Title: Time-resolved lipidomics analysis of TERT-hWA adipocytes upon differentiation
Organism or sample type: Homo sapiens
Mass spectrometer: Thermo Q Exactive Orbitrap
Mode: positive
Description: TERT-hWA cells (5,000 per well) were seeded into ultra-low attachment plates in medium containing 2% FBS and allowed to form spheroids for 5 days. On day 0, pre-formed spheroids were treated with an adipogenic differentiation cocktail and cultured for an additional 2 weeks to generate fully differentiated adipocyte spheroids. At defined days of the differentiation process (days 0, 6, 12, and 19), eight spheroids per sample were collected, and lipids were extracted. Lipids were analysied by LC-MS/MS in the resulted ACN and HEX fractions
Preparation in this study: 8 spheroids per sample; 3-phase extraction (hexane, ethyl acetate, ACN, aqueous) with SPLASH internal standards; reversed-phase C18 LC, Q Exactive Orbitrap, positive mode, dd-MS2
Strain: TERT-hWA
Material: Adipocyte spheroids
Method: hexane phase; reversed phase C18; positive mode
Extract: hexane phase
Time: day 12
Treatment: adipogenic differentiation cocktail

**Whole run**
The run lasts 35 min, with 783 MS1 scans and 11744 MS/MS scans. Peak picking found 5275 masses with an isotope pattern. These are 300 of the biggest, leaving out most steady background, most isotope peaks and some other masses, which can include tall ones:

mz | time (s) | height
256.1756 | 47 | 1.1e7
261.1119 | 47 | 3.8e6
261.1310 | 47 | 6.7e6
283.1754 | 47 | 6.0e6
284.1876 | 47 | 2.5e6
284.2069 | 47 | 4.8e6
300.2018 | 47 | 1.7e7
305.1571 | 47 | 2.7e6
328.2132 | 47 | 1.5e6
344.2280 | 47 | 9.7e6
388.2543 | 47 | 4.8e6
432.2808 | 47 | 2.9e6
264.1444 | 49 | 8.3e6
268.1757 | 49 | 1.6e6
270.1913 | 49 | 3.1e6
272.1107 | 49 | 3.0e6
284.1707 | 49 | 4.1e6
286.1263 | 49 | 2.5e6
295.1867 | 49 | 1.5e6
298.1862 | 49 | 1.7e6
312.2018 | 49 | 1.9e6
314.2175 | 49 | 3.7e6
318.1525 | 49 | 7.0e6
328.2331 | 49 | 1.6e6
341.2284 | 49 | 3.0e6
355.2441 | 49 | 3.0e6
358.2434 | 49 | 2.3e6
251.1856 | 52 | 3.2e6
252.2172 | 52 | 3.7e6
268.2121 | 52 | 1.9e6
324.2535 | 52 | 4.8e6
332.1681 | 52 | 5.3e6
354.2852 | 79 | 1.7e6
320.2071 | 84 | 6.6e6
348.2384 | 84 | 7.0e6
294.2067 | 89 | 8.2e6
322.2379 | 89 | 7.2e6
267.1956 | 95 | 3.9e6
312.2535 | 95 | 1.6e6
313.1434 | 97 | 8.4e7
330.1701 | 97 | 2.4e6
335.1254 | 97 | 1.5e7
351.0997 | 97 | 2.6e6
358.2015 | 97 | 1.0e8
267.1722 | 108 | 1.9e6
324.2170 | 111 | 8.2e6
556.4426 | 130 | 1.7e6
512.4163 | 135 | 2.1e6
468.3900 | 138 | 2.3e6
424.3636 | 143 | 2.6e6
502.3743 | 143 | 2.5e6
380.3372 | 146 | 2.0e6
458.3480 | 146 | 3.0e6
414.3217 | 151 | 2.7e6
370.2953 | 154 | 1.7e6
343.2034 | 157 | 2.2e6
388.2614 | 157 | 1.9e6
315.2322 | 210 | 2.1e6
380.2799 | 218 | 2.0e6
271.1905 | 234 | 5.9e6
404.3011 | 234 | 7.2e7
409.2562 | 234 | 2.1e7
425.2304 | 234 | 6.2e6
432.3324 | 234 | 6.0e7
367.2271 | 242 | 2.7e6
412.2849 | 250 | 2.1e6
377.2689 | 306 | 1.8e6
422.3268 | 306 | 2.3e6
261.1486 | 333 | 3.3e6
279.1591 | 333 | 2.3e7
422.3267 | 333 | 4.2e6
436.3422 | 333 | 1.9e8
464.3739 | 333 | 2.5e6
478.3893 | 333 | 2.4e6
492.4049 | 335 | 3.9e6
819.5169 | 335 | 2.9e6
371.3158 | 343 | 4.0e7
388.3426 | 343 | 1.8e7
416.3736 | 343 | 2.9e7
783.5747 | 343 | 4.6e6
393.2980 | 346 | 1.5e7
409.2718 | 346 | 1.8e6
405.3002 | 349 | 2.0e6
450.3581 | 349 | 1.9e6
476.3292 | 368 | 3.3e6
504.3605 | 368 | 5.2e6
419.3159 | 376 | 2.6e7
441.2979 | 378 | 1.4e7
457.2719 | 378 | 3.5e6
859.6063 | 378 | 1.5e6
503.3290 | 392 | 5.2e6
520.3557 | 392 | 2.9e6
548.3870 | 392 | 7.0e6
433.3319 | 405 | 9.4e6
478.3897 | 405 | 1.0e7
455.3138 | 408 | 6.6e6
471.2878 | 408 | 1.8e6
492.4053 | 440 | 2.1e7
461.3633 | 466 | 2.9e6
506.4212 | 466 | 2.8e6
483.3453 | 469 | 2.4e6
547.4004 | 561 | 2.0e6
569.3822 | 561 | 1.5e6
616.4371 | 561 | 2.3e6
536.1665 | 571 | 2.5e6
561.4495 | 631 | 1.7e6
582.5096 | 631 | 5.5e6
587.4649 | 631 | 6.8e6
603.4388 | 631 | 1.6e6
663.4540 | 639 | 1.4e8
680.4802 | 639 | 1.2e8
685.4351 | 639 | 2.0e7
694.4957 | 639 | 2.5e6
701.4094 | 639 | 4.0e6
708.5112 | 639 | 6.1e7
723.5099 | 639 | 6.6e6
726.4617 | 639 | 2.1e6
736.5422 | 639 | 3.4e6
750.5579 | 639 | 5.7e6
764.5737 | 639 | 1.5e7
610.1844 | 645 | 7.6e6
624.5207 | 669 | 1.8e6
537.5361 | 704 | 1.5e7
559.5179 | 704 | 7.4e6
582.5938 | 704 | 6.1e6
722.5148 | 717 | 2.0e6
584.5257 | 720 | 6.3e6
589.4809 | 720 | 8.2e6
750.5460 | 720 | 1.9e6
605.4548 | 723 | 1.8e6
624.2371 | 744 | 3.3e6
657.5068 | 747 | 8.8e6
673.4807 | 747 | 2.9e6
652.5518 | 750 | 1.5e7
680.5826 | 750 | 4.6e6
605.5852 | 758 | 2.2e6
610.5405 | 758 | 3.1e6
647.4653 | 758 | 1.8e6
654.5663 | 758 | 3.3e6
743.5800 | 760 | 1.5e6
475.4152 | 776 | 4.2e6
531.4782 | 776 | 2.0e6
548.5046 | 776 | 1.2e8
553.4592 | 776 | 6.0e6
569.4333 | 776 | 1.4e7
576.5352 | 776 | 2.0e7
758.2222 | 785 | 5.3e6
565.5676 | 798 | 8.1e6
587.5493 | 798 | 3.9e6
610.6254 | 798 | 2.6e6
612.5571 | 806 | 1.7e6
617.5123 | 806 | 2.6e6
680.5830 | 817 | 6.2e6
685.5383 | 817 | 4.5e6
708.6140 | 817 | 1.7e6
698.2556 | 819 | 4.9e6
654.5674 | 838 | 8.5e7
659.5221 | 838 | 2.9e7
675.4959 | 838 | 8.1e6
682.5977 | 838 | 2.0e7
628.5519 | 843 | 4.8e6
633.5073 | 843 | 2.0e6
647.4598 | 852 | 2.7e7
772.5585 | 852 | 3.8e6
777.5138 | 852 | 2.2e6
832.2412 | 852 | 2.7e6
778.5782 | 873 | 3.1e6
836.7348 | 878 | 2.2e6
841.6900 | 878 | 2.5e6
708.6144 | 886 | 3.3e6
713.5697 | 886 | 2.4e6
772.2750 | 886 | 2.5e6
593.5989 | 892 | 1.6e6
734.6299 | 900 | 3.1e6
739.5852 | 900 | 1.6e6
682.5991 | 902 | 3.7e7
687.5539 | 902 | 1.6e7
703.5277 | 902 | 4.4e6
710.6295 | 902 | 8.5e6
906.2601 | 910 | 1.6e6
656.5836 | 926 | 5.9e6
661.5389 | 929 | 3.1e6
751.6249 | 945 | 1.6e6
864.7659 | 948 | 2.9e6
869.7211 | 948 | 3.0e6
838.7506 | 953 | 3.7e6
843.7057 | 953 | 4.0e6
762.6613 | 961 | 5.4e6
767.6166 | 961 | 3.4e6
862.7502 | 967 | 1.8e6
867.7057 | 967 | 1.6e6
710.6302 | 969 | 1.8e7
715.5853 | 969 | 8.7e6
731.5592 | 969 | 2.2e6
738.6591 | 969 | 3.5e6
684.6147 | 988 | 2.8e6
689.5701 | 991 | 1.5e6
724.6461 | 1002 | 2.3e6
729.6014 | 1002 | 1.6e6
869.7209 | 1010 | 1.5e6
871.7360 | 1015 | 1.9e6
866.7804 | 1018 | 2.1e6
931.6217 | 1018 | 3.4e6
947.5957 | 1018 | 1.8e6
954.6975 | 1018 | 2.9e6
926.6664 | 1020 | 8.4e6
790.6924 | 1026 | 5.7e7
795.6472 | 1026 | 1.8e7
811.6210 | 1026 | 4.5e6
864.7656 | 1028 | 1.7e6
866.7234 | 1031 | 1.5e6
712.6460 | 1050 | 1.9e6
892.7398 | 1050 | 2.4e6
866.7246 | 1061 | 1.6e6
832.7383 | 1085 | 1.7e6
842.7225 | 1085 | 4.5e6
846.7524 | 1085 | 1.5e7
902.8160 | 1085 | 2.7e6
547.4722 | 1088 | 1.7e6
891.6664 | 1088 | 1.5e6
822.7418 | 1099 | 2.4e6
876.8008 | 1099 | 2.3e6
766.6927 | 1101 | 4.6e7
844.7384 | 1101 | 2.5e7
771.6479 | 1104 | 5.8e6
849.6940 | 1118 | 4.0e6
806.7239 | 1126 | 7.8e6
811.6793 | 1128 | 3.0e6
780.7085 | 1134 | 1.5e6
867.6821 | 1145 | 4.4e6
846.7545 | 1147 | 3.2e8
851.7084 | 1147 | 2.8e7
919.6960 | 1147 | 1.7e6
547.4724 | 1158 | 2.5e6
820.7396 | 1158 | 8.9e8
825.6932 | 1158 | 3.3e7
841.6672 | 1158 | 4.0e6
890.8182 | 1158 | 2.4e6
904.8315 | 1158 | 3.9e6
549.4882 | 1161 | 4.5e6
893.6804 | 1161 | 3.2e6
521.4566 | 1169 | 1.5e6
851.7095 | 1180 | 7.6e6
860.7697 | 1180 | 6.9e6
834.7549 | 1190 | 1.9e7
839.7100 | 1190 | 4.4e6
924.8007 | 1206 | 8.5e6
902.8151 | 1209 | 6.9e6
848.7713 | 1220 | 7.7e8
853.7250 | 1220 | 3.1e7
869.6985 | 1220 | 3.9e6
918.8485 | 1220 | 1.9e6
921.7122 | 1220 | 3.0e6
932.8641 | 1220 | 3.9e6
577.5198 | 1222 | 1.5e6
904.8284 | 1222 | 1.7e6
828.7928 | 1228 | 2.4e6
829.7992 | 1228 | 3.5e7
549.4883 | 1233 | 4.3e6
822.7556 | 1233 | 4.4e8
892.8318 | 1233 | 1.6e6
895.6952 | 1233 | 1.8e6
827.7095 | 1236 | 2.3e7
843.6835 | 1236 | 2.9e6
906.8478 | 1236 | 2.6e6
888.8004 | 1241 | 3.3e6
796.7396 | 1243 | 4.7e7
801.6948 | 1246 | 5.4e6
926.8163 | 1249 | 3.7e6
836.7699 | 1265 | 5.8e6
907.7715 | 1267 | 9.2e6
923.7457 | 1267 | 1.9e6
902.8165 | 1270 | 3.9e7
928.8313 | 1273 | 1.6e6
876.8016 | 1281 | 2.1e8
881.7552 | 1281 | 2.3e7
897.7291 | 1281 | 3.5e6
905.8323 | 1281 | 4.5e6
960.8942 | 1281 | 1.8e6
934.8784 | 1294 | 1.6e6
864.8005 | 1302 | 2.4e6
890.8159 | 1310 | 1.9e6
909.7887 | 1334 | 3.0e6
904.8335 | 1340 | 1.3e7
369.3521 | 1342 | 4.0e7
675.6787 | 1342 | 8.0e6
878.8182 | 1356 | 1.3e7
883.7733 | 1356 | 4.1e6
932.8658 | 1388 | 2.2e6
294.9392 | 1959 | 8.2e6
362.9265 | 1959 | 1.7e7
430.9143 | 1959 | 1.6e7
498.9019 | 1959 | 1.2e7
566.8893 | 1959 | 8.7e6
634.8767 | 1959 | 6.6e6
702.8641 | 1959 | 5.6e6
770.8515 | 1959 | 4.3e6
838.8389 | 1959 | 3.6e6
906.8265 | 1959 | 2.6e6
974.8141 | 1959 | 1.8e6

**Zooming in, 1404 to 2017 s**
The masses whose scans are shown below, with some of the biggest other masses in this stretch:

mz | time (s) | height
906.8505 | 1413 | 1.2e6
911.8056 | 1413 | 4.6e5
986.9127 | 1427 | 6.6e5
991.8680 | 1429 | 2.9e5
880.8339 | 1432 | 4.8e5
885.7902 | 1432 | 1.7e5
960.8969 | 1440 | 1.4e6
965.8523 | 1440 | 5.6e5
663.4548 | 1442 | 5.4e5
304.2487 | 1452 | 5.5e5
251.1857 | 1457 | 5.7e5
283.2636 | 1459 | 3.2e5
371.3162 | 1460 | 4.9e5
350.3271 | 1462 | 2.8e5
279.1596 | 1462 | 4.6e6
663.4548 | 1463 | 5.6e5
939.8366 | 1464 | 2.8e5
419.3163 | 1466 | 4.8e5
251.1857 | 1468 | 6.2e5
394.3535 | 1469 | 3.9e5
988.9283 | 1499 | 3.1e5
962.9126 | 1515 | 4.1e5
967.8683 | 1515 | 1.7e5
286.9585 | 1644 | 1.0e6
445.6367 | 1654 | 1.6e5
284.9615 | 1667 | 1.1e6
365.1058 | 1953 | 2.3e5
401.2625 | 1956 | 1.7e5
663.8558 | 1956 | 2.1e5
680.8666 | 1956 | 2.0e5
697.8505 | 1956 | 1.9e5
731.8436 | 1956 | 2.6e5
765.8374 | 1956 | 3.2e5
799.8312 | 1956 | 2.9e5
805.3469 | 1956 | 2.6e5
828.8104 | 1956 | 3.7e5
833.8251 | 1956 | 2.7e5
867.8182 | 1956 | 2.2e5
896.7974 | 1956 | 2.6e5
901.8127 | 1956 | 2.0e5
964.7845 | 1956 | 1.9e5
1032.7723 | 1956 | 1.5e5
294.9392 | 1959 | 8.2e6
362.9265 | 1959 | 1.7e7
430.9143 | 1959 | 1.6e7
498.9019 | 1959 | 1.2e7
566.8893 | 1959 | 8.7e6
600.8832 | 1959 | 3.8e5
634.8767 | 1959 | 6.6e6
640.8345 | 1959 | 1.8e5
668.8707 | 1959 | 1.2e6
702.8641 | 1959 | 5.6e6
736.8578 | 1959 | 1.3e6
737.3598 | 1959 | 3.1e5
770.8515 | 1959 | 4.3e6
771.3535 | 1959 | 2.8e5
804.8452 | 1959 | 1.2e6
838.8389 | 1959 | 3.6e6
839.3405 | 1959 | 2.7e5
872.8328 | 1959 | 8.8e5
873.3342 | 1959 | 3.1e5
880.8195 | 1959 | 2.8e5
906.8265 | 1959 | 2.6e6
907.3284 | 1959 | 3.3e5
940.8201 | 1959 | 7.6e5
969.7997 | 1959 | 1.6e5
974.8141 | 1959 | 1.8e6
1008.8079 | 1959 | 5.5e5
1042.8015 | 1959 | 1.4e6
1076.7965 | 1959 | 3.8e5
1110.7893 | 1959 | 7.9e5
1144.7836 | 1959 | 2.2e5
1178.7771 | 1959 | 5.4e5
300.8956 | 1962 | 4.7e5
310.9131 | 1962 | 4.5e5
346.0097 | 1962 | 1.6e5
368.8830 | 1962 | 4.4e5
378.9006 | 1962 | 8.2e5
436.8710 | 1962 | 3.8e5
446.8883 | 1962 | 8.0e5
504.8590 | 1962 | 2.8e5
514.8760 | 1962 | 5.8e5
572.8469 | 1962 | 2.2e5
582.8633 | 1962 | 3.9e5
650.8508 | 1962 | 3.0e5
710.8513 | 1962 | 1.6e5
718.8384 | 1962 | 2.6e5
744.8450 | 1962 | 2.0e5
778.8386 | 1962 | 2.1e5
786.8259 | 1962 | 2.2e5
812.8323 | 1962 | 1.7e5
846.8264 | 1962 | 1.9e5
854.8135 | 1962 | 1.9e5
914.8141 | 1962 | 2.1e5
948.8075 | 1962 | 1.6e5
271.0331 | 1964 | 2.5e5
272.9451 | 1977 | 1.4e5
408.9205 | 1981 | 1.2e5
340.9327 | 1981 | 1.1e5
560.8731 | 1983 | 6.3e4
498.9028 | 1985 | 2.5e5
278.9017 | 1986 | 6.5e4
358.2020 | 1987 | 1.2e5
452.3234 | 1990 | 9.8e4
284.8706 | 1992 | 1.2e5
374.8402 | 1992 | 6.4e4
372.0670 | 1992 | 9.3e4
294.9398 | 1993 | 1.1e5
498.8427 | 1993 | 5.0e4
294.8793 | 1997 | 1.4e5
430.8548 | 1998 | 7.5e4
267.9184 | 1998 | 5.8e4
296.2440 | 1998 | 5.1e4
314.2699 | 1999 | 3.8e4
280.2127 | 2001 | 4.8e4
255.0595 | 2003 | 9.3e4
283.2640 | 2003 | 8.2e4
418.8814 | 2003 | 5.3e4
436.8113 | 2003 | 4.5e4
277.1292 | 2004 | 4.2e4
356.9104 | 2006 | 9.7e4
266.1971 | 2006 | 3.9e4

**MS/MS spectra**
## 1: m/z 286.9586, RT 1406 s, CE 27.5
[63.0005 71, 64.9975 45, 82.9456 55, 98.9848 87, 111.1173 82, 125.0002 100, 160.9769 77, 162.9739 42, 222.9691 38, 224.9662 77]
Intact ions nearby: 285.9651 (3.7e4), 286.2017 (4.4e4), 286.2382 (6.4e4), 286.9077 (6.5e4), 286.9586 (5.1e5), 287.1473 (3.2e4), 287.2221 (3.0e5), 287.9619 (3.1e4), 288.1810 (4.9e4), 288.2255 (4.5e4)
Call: Ion formula C6H13Cl3O4P+; adduct and structure open. The selected precursor is its M+2 isotope peak.

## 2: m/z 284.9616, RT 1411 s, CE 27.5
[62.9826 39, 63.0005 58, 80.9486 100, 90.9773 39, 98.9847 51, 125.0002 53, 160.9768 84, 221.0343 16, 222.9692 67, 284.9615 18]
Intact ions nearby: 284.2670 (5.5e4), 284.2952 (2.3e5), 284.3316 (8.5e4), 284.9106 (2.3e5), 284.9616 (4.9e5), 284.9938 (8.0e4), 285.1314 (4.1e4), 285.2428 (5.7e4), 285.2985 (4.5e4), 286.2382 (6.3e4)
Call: C6H12Cl3O4P, seen as [M+H]+; assigned to Tris(2-chloroethyl) phosphate, O=P(OCCCl)(OCCCl)OCCCl. The spectrum may be mixed.
Ranked candidates for C6H12Cl3O4P [M+H]+: Tris(2-chloroethyl) phosphate, O=P(OCCCl)(OCCCl)OCCCl: 99%; not listed: 1%

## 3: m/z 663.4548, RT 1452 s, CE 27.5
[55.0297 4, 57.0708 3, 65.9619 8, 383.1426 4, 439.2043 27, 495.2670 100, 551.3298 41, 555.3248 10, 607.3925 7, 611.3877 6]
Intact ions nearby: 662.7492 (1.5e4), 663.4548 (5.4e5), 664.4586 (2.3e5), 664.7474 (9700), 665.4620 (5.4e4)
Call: [M+H]+ of Tris(2,4-di-tert-butylphenyl)phosphate (C42H63O4P); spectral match. CC(C)(C)c1cc(C(C)(C)C)ccc1OP(=O)(Oc1ccc(C(C)(C)C)cc1C(C)(C)C)Oc1ccc(C(C)(C)C)cc1C(C)(C)C.
Peak assignments: 383.1426 = C22H24O4P+; 439.2043 = C26H32O4P+; 495.2670 = C30H40O4P+ loss of C12H24; 551.3298 = C34H48O4P+ loss of C8H16; 607.3925 = C38H56O4P+ loss of C4H8

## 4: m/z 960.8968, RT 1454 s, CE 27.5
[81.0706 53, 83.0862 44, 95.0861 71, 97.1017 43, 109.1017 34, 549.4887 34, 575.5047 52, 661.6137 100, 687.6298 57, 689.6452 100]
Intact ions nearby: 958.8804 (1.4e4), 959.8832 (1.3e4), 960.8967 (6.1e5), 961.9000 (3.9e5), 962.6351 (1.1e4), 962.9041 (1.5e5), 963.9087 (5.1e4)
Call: Lipid: TG 58:2 (C61H114O6, [M+NH4]+). Sum composition; the individual chains are not resolved.
Peak assignments: 81.0706 = C6H9+; 83.0862 = C6H11+; 95.0861 = C7H11+; 97.1017 = C7H13+; 109.1017 = C8H13+; 549.4887 = C35H65O4+; 575.5047 = C37H67O4+; 661.6137 = C43H81O4+; 687.6298 = C45H83O4+; 689.6452 = C45H85O4+

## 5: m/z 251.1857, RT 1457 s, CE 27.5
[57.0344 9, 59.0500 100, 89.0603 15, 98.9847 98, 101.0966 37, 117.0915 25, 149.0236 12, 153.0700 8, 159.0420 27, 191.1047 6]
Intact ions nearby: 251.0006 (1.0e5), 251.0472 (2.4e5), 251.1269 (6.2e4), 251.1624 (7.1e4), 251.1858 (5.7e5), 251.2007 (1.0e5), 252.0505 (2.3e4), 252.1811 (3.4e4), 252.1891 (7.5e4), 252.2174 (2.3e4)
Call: C12H27O5+; most likely C12H26O5 as [M+H]+. No structure assigned.
Ranked candidates for C12H26O5 [M+H]+: Tetrapropylene glycol, CC(O)COC(C)COC(C)COC(C)CO: 31%; 1-[2-[2-(2-hydroxypropoxy)propoxy]propoxy]propan-2-ol, CC(O)COCC(C)OCC(C)OCC(C)O: 6%; 3-[3-[3-(3-hydroxypropoxy)propoxy]propoxy]propan-1-ol, OCCCOCCCOCCCOCCCO: 5%; CC(O)COC(C)COCC(C)OCC(C)O: 3%; not listed: 55%
Peak assignments: 57.0344 = C3H5O+; 59.0500 = C3H7O+ loss of C9H20O4; 89.0603 = C4H9O2+ loss of C8H18O3; 101.0966 = C6H13O+ loss of C6H14O4; 117.0915 = C6H13O2+ loss of C6H14O3

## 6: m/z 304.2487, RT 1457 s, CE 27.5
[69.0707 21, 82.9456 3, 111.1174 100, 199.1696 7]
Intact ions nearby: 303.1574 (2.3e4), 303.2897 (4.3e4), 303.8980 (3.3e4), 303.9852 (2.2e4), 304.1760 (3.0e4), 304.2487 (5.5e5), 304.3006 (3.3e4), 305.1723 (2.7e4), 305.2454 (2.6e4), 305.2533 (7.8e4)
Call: Ion formula C16H34NO4+; adduct and structure open.
Peak assignments: 69.0707 = C5H9+; 111.1174 = C8H15+ loss of C8H19NO4; 199.1696 = C12H23O2+ loss of C4H11NO2

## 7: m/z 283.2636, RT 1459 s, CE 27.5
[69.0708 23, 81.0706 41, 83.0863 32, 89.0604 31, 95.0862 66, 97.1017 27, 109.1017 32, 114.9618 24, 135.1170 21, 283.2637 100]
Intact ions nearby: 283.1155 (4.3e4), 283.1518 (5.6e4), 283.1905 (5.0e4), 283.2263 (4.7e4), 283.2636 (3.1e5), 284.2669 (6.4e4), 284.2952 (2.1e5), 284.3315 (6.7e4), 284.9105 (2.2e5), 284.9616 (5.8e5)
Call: C18H35O2+; most likely C18H34O2 as [M+H]+. No structure assigned.
Peak assignments: 69.0708 = C5H9+; 81.0706 = C6H9+; 83.0863 = C6H11+; 95.0862 = C7H11+ loss of C11H24O2; 97.1017 = C7H13+ loss of C11H22O2; 109.1017 = C8H13+ loss of C10H22O2; 135.1170 = C10H15+; 283.2637 = C18H35O2+ precursor

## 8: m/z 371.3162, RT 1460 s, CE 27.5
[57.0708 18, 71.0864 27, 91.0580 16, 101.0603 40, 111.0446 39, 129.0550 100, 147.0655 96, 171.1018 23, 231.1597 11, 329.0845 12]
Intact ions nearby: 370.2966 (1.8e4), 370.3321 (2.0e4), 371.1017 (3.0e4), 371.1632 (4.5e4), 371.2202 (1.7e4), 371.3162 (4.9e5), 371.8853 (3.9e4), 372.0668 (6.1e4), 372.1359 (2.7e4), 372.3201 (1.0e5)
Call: Formula C22H42O4, ion [M+H]+. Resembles Di(2-ethylhexyl) adipate (CCCCC(CC)COC(=O)CCCCC(=O)OCC(CC)CCCC) but not peak for peak; possibly an isomer. Belongs to Lipids and lipid-like molecules > Fatty Acyls.
Peak assignments: 57.0708 = C4H9+; 71.0864 = C5H11+; 101.0603 = C5H9O2+; 111.0446 = C6H7O2+; 129.0550 = C6H9O3+; 147.0655 = C6H11O4+

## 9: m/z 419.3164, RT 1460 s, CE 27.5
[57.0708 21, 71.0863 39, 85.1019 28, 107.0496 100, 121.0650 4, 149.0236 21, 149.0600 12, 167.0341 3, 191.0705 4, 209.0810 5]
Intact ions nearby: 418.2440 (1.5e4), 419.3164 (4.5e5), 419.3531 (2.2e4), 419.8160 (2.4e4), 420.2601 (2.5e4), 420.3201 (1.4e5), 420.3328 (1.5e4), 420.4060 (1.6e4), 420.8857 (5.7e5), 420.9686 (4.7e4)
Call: C26H43O4+; most likely C26H42O4 as [M+H]+. No structure assigned.
Peak assignments: 57.0708 = C4H9+; 71.0863 = C5H11+; 85.1019 = C6H13+; 107.0496 = C7H7O+; 149.0236 = C8H5O3+; 149.0600 = C9H9O2+; 209.0810 = C11H13O4+

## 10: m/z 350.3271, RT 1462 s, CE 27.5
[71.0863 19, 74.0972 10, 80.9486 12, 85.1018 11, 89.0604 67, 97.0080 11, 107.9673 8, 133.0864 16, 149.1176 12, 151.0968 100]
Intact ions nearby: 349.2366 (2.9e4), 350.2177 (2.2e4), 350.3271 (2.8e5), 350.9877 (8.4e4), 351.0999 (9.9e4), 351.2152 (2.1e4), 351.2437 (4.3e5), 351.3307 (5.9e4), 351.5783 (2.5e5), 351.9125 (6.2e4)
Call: C19H44NO4+; most likely C19H40O4 as [M+NH4]+. No structure assigned. Likely class: Organooxygen compounds.
Ranked candidates for C19H40O4 [M+NH4]+: 2-[2-(2-tridecoxyethoxy)ethoxy]ethanol, CCCCCCCCCCCCCOCCOCCOCCO: 50%; 2-[2-(2-tridecan-2-yloxyethoxy)ethoxy]ethanol, CCCCCCCCCCCC(C)OCCOCCOCCO: 7%; 2-[2-[2-(11-methyldodecoxy)ethoxy]ethoxy]ethanol, CC(C)CCCCCCCCCCOCCOCCOCCO: 3%; not listed: 40%
Peak assignments: 71.0863 = C5H11+; 85.1018 = C6H13+; 149.1176 = C7H17O3+; 151.0968 = C6H15O4+ loss of C13H29N

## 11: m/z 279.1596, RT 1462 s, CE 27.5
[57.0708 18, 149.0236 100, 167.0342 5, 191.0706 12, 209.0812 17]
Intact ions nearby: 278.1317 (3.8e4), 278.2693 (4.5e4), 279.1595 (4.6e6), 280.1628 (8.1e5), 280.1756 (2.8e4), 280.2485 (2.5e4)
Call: C16H23O4+; most likely C16H22O4 as [M+H]+. No structure assigned. Likely class: Benzene and substituted derivatives.
Ranked candidates for C16H22O4 [M+H]+: 2-O-pentan-2-yl 1-O-propyl benzene-1,2-dicarboxylate, CCCOC(=O)c1ccccc1C(=O)OC(C)CCC: 6%; Dibutyl phthalate, CCCCOC(=O)c1ccccc1C(=O)OCCCC: 4%; Diisobutyl phthalate, CC(C)COC(=O)c1ccccc1C(=O)OCC(C)C: 3%; not listed: 87%
Peak assignments: 57.0708 = C4H9+; 149.0236 = C8H5O3+ loss of C8H18O; 167.0342 = C8H7O4+ loss of C8H16; 191.0706 = C11H11O3+ loss of C5H12O; 209.0812 = C11H13O4+ loss of C5H10

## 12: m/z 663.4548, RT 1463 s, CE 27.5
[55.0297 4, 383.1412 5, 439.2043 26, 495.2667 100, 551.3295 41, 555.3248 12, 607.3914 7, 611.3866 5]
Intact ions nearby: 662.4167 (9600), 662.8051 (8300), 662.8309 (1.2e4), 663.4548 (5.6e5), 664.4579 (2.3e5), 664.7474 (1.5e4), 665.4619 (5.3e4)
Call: Tris(2,4-di-tert-butylphenyl)phosphate, C42H63O4P, [M+H]+, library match (level 2). SMILES CC(C)(C)c1ccc(OP(=O)(Oc2ccc(C(C)(C)C)cc2C(C)(C)C)Oc2ccc(C(C)(C)C)cc2C(C)(C)C)c(C(C)(C)C)c1.
Peak assignments: 383.1412 = C22H24O4P+; 439.2043 = C26H32O4P+; 495.2667 = C30H40O4P+ loss of C12H24; 551.3295 = C34H48O4P+ loss of C8H16; 607.3914 = C38H56O4P+ loss of C4H8

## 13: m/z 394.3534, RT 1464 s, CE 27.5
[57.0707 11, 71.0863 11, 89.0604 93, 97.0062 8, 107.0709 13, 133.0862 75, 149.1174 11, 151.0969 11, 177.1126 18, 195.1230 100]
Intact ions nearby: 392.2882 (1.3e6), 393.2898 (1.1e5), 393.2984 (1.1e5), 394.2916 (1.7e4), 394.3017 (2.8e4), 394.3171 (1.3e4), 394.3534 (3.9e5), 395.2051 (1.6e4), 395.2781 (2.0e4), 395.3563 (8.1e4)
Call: C21H48NO5+; most likely C21H44O5 as [M+NH4]+. No structure assigned. Likely class: Organooxygen compounds.
Ranked candidates for C21H44O5 [M+NH4]+: 2-[2-[2-(2-tridecoxyethoxy)ethoxy]ethoxy]ethanol, CCCCCCCCCCCCCOCCOCCOCCOCCO: 13%; 2-[2-[2-(2-tridecan-7-yloxyethoxy)ethoxy]ethoxy]ethanol, CCCCCCC(CCCCCC)OCCOCCOCCOCCO: 6%; CCCCCCCCCCCC(C)OCCOCCOCCOCCO (in silico): 4%; not listed: 77%
Peak assignments: 57.0707 = C4H9+; 71.0863 = C5H11+; 107.0709 = C4H11O3+; 149.1174 = C7H17O3+; 151.0969 = C6H15O4+; 195.1230 = C8H19O5+ loss of C13H29N

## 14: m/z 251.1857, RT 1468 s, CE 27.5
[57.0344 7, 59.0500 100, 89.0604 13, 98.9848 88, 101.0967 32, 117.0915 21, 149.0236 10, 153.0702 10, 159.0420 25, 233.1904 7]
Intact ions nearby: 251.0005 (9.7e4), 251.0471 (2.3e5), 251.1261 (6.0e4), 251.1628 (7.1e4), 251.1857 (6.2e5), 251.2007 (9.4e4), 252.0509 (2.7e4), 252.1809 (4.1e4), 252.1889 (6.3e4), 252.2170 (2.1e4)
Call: C12H27O5+; most likely C12H26O5 as [M+H]+. No structure assigned. Likely class: Organooxygen compounds.
Ranked candidates for C12H26O5 [M+H]+: Tetrapropylene glycol, CC(O)COC(C)COC(C)COC(C)CO: 31%; 1-[2-[2-(2-hydroxypropoxy)propoxy]propoxy]propan-2-ol, CC(O)COCC(C)OCC(C)OCC(C)O: 6%; 3-[3-[3-(3-hydroxypropoxy)propoxy]propoxy]propan-1-ol, OCCCOCCCOCCCOCCCO: 5%; CC(O)COC(C)COCC(C)OCC(C)O: 3%; not listed: 55%
Peak assignments: 57.0344 = C3H5O+; 59.0500 = C3H7O+ loss of C9H20O4; 89.0604 = C4H9O2+ loss of C8H18O3; 101.0967 = C6H13O+ loss of C6H14O4; 117.0915 = C6H13O2+ loss of C6H14O3

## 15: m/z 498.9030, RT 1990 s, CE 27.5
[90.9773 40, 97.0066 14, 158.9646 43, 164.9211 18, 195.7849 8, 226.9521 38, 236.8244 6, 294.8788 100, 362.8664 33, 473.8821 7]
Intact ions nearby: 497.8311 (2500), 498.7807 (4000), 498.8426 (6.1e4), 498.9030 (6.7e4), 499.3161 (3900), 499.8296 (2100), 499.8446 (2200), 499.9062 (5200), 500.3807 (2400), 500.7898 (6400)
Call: Reads as salt cluster ion. The spectrum may be mixed.

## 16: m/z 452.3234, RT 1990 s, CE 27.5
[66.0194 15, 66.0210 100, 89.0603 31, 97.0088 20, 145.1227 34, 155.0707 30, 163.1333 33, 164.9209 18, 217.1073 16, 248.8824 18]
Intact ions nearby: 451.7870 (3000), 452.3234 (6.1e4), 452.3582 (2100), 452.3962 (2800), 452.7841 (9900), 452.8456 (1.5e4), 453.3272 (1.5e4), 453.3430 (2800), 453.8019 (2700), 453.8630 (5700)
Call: Ion formula probably C22H46NO8+. A better scan would help confirm this. Much of the strong signal is not assigned to this ion.

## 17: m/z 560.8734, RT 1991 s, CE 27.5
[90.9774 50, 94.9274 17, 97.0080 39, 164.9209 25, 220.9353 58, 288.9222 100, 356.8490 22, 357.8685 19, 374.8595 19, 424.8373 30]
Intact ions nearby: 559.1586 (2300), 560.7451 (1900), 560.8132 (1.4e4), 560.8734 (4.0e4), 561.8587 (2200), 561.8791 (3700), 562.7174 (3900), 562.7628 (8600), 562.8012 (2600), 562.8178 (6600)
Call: Reads as inorganic or metal-containing ion.

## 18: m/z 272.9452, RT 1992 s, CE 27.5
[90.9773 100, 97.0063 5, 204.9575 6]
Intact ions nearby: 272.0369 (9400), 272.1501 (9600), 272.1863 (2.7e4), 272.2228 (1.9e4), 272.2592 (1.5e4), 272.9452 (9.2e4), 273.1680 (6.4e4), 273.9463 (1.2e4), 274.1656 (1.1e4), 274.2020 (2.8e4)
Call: Reads as inorganic or metal-containing ion. A better scan would help confirm this. The spectrum may be mixed.

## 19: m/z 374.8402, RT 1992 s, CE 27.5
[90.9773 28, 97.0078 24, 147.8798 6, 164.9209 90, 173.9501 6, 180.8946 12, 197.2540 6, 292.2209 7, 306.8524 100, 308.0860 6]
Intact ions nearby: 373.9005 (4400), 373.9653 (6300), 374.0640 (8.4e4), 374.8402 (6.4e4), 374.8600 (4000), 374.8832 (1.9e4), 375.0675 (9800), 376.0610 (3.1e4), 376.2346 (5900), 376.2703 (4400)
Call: Reads as inorganic or metal-containing ion.

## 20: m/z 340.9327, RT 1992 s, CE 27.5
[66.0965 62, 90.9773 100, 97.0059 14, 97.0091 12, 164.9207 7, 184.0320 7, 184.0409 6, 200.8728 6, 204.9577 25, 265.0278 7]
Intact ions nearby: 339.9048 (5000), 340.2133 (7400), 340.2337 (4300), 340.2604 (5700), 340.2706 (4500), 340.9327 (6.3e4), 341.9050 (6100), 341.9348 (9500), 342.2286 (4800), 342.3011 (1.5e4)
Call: Reads as inorganic or metal-containing ion.

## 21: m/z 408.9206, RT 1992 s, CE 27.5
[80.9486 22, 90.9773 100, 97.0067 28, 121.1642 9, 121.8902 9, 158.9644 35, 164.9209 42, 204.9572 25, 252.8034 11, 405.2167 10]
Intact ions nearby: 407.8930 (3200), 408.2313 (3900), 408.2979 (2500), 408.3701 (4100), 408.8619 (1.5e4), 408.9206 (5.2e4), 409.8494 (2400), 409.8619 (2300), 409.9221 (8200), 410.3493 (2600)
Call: Reads as inorganic or metal-containing ion.

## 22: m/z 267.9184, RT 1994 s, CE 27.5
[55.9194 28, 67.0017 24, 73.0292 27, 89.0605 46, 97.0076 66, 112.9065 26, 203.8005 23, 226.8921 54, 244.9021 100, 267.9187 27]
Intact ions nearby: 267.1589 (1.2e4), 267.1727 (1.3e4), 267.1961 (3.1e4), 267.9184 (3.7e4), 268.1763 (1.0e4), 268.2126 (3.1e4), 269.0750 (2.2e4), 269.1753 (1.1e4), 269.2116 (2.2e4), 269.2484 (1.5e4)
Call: Reads as inorganic or metal-containing ion. A better scan would help confirm this. The spectrum may be mixed.

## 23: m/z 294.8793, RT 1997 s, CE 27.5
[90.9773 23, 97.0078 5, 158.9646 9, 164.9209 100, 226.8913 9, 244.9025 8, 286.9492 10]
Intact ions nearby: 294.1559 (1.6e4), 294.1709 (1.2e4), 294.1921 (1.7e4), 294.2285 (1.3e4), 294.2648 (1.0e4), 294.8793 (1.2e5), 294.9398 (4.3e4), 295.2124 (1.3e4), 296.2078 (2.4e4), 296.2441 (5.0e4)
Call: Reads as inorganic or metal-containing ion.

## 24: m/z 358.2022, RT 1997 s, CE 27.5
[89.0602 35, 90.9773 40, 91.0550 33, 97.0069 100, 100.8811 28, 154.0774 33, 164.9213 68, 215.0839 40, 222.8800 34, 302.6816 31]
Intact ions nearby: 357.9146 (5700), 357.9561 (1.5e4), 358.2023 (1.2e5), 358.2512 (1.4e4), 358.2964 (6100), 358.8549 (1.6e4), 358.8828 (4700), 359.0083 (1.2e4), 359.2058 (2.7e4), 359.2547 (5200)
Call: Ion formula probably C21H28NO4+. A better scan would help confirm this. Much of the strong signal is not assigned to this ion.

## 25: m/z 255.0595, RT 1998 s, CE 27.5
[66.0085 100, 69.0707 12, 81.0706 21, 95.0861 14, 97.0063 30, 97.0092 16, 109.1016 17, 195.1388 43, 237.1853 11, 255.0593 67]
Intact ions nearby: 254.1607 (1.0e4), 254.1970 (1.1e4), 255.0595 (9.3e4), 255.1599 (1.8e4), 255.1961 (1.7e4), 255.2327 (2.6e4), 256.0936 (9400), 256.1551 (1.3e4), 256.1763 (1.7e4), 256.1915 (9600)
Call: Unknown.

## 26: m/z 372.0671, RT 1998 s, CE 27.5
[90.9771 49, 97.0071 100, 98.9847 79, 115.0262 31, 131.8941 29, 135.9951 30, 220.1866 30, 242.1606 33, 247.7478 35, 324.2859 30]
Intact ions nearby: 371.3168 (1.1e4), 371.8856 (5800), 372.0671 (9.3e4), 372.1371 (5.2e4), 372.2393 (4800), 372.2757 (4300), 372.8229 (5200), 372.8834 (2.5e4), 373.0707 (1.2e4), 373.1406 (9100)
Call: Reads as inorganic or metal-containing ion. A better scan would help confirm this.

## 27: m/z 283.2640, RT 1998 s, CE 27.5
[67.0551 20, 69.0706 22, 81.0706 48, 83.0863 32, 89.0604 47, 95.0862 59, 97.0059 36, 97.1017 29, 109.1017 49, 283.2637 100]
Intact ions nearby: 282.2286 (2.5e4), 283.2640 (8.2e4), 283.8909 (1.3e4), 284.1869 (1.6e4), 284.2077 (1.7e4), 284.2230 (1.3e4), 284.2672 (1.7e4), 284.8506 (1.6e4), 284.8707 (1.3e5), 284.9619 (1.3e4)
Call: C18H35O2+; most likely C18H34O2 as [M+H]+. No structure assigned.
Peak assignments: 67.0551 = C5H7+; 69.0706 = C5H9+; 81.0706 = C6H9+; 83.0863 = C6H11+; 95.0862 = C7H11+ loss of C11H24O2; 97.1017 = C7H13+ loss of C11H22O2; 109.1017 = C8H13+ loss of C10H22O2; 283.2637 = C18H35O2+ precursor

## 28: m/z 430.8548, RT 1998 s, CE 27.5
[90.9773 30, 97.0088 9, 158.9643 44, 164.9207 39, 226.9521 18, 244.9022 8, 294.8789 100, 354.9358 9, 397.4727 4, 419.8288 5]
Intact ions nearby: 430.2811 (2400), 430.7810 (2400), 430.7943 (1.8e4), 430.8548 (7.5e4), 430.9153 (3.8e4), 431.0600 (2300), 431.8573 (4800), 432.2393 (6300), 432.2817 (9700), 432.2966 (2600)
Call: Reads as inorganic or metal-containing ion.

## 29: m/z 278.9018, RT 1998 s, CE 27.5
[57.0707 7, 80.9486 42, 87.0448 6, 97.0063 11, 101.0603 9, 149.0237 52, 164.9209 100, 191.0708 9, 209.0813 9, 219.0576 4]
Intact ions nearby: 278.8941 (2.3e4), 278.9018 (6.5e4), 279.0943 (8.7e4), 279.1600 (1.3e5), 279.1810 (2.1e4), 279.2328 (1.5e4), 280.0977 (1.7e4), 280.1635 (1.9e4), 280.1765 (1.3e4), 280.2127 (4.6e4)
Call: By mass alone: 57.0707 C4H9+. The spectrum may be mixed.

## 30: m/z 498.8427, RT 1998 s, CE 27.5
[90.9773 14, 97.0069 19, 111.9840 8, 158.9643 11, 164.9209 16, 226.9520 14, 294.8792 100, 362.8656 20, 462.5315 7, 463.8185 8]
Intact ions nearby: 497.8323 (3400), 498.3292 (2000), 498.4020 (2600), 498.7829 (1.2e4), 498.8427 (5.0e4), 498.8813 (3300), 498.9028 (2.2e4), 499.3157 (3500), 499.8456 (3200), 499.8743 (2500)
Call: Reads as inorganic or metal-containing ion.

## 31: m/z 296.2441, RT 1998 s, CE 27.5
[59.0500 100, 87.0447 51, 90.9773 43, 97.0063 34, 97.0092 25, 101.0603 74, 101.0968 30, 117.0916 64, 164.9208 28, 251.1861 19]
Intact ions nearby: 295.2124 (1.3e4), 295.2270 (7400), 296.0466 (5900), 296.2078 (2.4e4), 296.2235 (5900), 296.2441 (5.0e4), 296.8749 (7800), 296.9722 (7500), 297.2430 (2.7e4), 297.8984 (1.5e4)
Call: Ion formula probably C14H34NO5+. The call may need more than this one scan. The spectrum may be mixed.
Ranked candidates for C14H30O5 [M+NH4]+: 1-[2-[2-[2-(2-ethoxyethoxy)ethoxy]ethoxy]ethoxy]butane, CCCCOCCOCCOCCOCCOCC: 35%; not listed: 65%
Peak assignments: 59.0500 = C3H7O+; 87.0447 = C4H7O2+; 101.0603 = C5H9O2+; 101.0968 = C6H13O+; 117.0916 = C6H13O2+; 251.1861 = C12H27O5+ loss of C2H7N

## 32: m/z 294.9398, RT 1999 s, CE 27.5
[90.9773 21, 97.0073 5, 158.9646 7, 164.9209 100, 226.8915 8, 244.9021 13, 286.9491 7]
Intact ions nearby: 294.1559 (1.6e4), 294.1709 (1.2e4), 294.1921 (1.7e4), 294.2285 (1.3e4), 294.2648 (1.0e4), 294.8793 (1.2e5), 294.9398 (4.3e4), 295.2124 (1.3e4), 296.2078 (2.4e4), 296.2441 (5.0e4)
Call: Reads as salt cluster ion. A better scan would help confirm this. The spectrum may be mixed.

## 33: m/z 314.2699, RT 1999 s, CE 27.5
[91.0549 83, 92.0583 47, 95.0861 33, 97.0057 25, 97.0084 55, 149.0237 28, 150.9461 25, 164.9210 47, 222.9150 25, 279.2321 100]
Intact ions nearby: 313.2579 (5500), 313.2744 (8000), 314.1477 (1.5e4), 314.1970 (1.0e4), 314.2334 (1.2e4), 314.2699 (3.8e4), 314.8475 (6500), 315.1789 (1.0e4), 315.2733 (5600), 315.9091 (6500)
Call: A weak lead: FA 18:2;O, C18H32O3, [M+NH4]+. Much of the strong signal is not assigned to this ion. The spectrum may be mixed.

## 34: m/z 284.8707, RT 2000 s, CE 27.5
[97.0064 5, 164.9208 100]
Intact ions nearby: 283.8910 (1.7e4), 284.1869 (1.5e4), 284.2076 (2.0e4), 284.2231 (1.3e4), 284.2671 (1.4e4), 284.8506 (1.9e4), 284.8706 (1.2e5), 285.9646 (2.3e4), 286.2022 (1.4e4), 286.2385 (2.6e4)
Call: Reads as inorganic or metal-containing ion.

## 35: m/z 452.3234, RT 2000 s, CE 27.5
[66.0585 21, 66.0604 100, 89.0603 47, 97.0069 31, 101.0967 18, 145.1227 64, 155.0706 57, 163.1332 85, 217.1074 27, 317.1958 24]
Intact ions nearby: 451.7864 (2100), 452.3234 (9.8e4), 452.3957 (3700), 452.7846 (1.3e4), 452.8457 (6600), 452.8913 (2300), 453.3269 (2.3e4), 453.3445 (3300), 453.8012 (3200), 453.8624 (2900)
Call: Ion formula probably C22H46NO8+.
Peak assignments: 89.0603 = C4H9O2+; 101.0967 = C6H13O+; 145.1227 = C8H17O2+; 155.0706 = C8H11O3+; 163.1332 = C8H19O3+; 217.1074 = C10H17O5+

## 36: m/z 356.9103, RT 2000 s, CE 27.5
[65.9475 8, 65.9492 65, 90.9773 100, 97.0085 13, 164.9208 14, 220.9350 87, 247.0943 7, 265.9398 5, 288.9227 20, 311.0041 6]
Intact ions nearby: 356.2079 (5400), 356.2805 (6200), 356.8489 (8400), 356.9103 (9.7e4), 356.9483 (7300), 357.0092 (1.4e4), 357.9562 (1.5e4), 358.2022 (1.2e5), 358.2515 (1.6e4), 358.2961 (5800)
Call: Reads as inorganic or metal-containing ion.

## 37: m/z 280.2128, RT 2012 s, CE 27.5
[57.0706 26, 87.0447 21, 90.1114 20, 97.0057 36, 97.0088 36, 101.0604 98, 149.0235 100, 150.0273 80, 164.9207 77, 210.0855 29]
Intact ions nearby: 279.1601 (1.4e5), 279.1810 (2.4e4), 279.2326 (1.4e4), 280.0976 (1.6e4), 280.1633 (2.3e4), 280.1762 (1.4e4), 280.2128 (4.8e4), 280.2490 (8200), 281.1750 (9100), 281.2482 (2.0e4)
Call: Ion formula probably C13H30NO5+. The spectrum may be mixed.

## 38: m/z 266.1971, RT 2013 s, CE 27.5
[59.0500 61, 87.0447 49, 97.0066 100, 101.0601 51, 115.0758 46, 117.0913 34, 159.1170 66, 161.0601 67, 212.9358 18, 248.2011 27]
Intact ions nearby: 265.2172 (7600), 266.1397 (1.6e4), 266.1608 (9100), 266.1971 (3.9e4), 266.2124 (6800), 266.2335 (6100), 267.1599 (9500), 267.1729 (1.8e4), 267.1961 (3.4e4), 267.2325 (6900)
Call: By mass alone: 117.0913 C6H13O2+, 59.0500 C3H7O+. The spectrum may be mixed.

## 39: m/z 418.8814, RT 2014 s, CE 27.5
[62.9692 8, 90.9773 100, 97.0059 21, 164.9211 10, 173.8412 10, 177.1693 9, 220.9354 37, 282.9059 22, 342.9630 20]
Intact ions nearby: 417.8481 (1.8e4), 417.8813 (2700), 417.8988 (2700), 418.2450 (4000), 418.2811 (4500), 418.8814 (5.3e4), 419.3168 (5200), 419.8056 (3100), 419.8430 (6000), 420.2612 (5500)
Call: Reads as inorganic or metal-containing ion.

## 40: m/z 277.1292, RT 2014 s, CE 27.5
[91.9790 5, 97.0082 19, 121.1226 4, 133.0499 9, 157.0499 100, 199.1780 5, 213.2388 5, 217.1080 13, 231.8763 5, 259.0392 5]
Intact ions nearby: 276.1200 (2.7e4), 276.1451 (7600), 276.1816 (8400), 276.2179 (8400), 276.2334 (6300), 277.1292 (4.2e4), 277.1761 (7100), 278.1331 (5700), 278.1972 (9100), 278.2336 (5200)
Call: Likely Triethyl citrate, CCOC(=O)CC(O)(CC(=O)OCC)C(=O)OCC (C12H20O7, [M+H]+). A better scan would help confirm this.
Ranked candidates for C12H20O7 [M+H]+: Triethyl citrate, CCOC(=O)CC(O)(CC(=O)OCC)C(=O)OCC: 82%; not listed: 18%
Peak assignments: 133.0499 = C5H9O4+ loss of C7H12O3; 157.0499 = C7H9O4+ loss of C5H12O3; 217.1080 = C10H17O5+ loss of C2H4O2

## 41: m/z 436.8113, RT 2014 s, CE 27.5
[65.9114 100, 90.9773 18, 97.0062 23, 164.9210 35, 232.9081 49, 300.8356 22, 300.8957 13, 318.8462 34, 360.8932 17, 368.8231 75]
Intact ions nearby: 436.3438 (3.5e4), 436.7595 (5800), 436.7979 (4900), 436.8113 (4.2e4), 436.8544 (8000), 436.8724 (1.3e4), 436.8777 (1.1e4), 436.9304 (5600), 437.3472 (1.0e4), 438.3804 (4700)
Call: Reads as inorganic or metal-containing ion. The spectrum may be mixed.

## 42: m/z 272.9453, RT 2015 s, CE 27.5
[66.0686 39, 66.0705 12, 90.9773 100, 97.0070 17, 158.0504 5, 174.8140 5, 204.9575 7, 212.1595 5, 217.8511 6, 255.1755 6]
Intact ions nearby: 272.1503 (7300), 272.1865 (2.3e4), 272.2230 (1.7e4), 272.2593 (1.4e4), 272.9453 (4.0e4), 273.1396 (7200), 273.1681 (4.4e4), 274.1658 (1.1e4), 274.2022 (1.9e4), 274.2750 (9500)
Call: Reads as inorganic or metal-containing ion. A better scan would help confirm this. The spectrum may be mixed.

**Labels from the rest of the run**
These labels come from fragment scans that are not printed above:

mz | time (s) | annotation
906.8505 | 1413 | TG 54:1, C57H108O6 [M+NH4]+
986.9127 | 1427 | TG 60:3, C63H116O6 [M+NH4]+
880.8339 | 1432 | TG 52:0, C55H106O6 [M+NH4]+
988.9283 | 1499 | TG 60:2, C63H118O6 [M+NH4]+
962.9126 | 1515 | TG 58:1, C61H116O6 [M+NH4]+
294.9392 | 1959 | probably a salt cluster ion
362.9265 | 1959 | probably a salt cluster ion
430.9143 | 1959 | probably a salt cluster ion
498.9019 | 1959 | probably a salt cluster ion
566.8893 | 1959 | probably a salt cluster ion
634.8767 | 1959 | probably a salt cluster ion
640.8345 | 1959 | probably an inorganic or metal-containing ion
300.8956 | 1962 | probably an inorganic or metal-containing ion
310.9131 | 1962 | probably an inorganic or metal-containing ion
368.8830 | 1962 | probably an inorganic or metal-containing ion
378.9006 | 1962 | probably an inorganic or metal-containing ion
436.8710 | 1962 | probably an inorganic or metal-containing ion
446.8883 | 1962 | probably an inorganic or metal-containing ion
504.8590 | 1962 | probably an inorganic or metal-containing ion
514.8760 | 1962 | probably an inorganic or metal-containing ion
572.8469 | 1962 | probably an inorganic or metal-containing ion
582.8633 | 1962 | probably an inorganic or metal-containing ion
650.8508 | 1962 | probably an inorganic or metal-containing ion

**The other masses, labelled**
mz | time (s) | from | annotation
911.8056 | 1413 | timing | probably [M+Na]+ of the molecule that gives 906.8505 (TG 54:1)
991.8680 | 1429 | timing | probably [M+Na]+ of the molecule that gives 986.9127 (TG 60:3)
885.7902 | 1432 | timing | probably [M+Na]+ of the molecule that gives 880.8339 (TG 52:0)
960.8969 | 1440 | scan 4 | TG 58:2, C61H114O6 [M+NH4]+
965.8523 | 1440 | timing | probably [M+Na]+ of the molecule that gives 960.8969 (TG 58:2)
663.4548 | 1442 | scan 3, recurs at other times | putatively Tris(2,4-di-tert-butylphenyl)phosphate, C42H63O4P [M+H]+, usually a lab contaminant (perhaps background, or a peak's tail)
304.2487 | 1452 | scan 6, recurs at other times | C16H34NO4+ (perhaps background, or a peak's tail)
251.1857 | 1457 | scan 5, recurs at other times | probably C12H26O5 [M+H]+ (perhaps background, or a peak's tail)
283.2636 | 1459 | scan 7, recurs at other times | probably C18H34O2 [M+H]+ (perhaps background, or a peak's tail)
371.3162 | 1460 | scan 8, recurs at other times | tentatively Di(2-ethylhexyl) adipate or an isomer, C22H42O4 [M+H]+, usually a lab contaminant (perhaps background, or a peak's tail)
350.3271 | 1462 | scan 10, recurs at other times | probably C19H40O4 [M+NH4]+ (perhaps background, or a peak's tail)
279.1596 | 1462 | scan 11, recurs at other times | probably C16H22O4 [M+H]+ (perhaps background, or a peak's tail)
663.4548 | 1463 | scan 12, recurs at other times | putatively Tris(2,4-di-tert-butylphenyl)phosphate, C42H63O4P [M+H]+, usually a lab contaminant (perhaps background, or a peak's tail)
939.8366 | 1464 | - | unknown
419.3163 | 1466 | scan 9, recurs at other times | probably C26H42O4 [M+H]+ (perhaps background, or a peak's tail)
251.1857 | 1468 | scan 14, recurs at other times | probably C12H26O5 [M+H]+ (perhaps background, or a peak's tail)
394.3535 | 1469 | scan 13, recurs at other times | probably C21H44O5 [M+NH4]+ (perhaps background, or a peak's tail)
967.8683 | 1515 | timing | probably [M+Na]+ of the molecule that gives 962.9126 (TG 58:1)
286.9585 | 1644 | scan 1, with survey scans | probably an isotope peak of 284.9615
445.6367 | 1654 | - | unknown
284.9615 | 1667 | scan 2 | Tris(2-chloroethyl) phosphate, C6H12Cl3O4P [M+H]+ (the spectrum may be mixed), usually a lab contaminant
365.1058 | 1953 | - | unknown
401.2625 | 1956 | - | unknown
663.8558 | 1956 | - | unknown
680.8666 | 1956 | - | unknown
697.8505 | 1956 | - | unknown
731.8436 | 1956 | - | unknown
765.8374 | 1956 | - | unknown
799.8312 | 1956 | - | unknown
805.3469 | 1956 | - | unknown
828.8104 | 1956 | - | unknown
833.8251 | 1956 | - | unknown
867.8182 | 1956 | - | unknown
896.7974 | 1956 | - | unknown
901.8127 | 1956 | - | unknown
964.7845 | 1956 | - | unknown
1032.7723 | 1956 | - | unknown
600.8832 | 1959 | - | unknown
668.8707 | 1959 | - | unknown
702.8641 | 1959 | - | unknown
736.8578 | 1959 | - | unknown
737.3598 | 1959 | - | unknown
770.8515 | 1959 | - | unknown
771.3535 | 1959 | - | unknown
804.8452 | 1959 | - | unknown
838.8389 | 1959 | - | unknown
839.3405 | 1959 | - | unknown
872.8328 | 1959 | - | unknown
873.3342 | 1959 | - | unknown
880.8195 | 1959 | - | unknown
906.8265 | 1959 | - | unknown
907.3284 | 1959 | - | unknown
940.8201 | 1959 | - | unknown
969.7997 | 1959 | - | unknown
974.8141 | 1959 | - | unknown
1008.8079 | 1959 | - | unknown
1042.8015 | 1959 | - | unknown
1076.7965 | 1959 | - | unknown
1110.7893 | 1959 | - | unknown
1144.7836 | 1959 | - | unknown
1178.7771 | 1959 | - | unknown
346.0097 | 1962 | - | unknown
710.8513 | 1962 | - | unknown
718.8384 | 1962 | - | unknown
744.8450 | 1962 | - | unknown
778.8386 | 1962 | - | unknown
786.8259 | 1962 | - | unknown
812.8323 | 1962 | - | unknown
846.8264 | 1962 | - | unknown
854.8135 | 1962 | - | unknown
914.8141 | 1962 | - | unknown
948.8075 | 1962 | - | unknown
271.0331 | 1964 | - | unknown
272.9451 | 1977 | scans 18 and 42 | probably an inorganic or metal-containing ion
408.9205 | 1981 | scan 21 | probably an inorganic or metal-containing ion
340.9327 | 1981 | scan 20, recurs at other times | probably an inorganic or metal-containing ion (perhaps background, or a peak's tail)
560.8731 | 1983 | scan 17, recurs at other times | probably an inorganic or metal-containing ion (perhaps background, or a peak's tail)
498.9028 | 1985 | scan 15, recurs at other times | probably a salt cluster ion (perhaps background, or a peak's tail)
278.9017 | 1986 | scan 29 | unknown
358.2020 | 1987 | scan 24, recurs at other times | tentatively C21H28NO4+ (the spectrum may be mixed) (perhaps background, or a peak's tail)
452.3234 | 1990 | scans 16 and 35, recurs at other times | tentatively C22H46NO8+ (the spectrum may be mixed) (perhaps background, or a peak's tail)
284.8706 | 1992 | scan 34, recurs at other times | probably an inorganic or metal-containing ion (perhaps background, or a peak's tail)
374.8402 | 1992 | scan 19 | probably an inorganic or metal-containing ion
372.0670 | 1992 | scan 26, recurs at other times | probably an inorganic or metal-containing ion (perhaps background, or a peak's tail)
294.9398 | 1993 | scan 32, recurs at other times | probably a salt cluster ion (perhaps background, or a peak's tail)
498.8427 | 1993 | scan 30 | probably an inorganic or metal-containing ion
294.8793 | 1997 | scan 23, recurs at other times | probably an inorganic or metal-containing ion (perhaps background, or a peak's tail)
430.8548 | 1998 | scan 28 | probably an inorganic or metal-containing ion
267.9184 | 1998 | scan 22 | probably an inorganic or metal-containing ion
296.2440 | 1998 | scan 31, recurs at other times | tentatively C14H34NO5+ (the spectrum may be mixed) (perhaps background, or a peak's tail)
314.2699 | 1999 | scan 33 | tentatively FA 18:2;O, C18H32O3 [M+NH4]+ (the spectrum may be mixed)
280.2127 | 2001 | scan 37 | tentatively C13H30NO5+ (the spectrum may be mixed)
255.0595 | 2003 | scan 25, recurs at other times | unknown (perhaps background, or a peak's tail)
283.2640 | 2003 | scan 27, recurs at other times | probably C18H34O2 [M+H]+ (perhaps background, or a peak's tail)
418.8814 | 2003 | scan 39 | probably an inorganic or metal-containing ion
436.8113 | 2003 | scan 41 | probably an inorganic or metal-containing ion
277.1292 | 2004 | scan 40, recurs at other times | likely Triethyl citrate, C12H20O7 [M+H]+, usually a lab contaminant (perhaps background, or a peak's tail)
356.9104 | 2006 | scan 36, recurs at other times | probably an inorganic or metal-containing ion (perhaps background, or a peak's tail)
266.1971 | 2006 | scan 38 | unknown

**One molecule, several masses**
- At 1413 s, 2 masses probably come from one molecule, TG 54:1 (C57H108O6): 906.8505 [M+NH4]+ and 911.8056 [M+Na]+.
- At 1427 s, 2 masses probably come from one molecule, TG 60:3 (C63H116O6): 986.9127 [M+NH4]+ and 991.8680 [M+Na]+.
- At 1432 s, 2 masses probably come from one molecule, TG 52:0 (C55H106O6): 880.8339 [M+NH4]+ and 885.7902 [M+Na]+.
- At 1440 s, 2 masses probably come from one molecule, TG 58:2 (C61H114O6): 960.8969 [M+NH4]+ and 965.8523 [M+Na]+.
- At 1515 s, 2 masses probably come from one molecule, TG 58:1 (C61H116O6): 962.9126 [M+NH4]+ and 967.8683 [M+Na]+.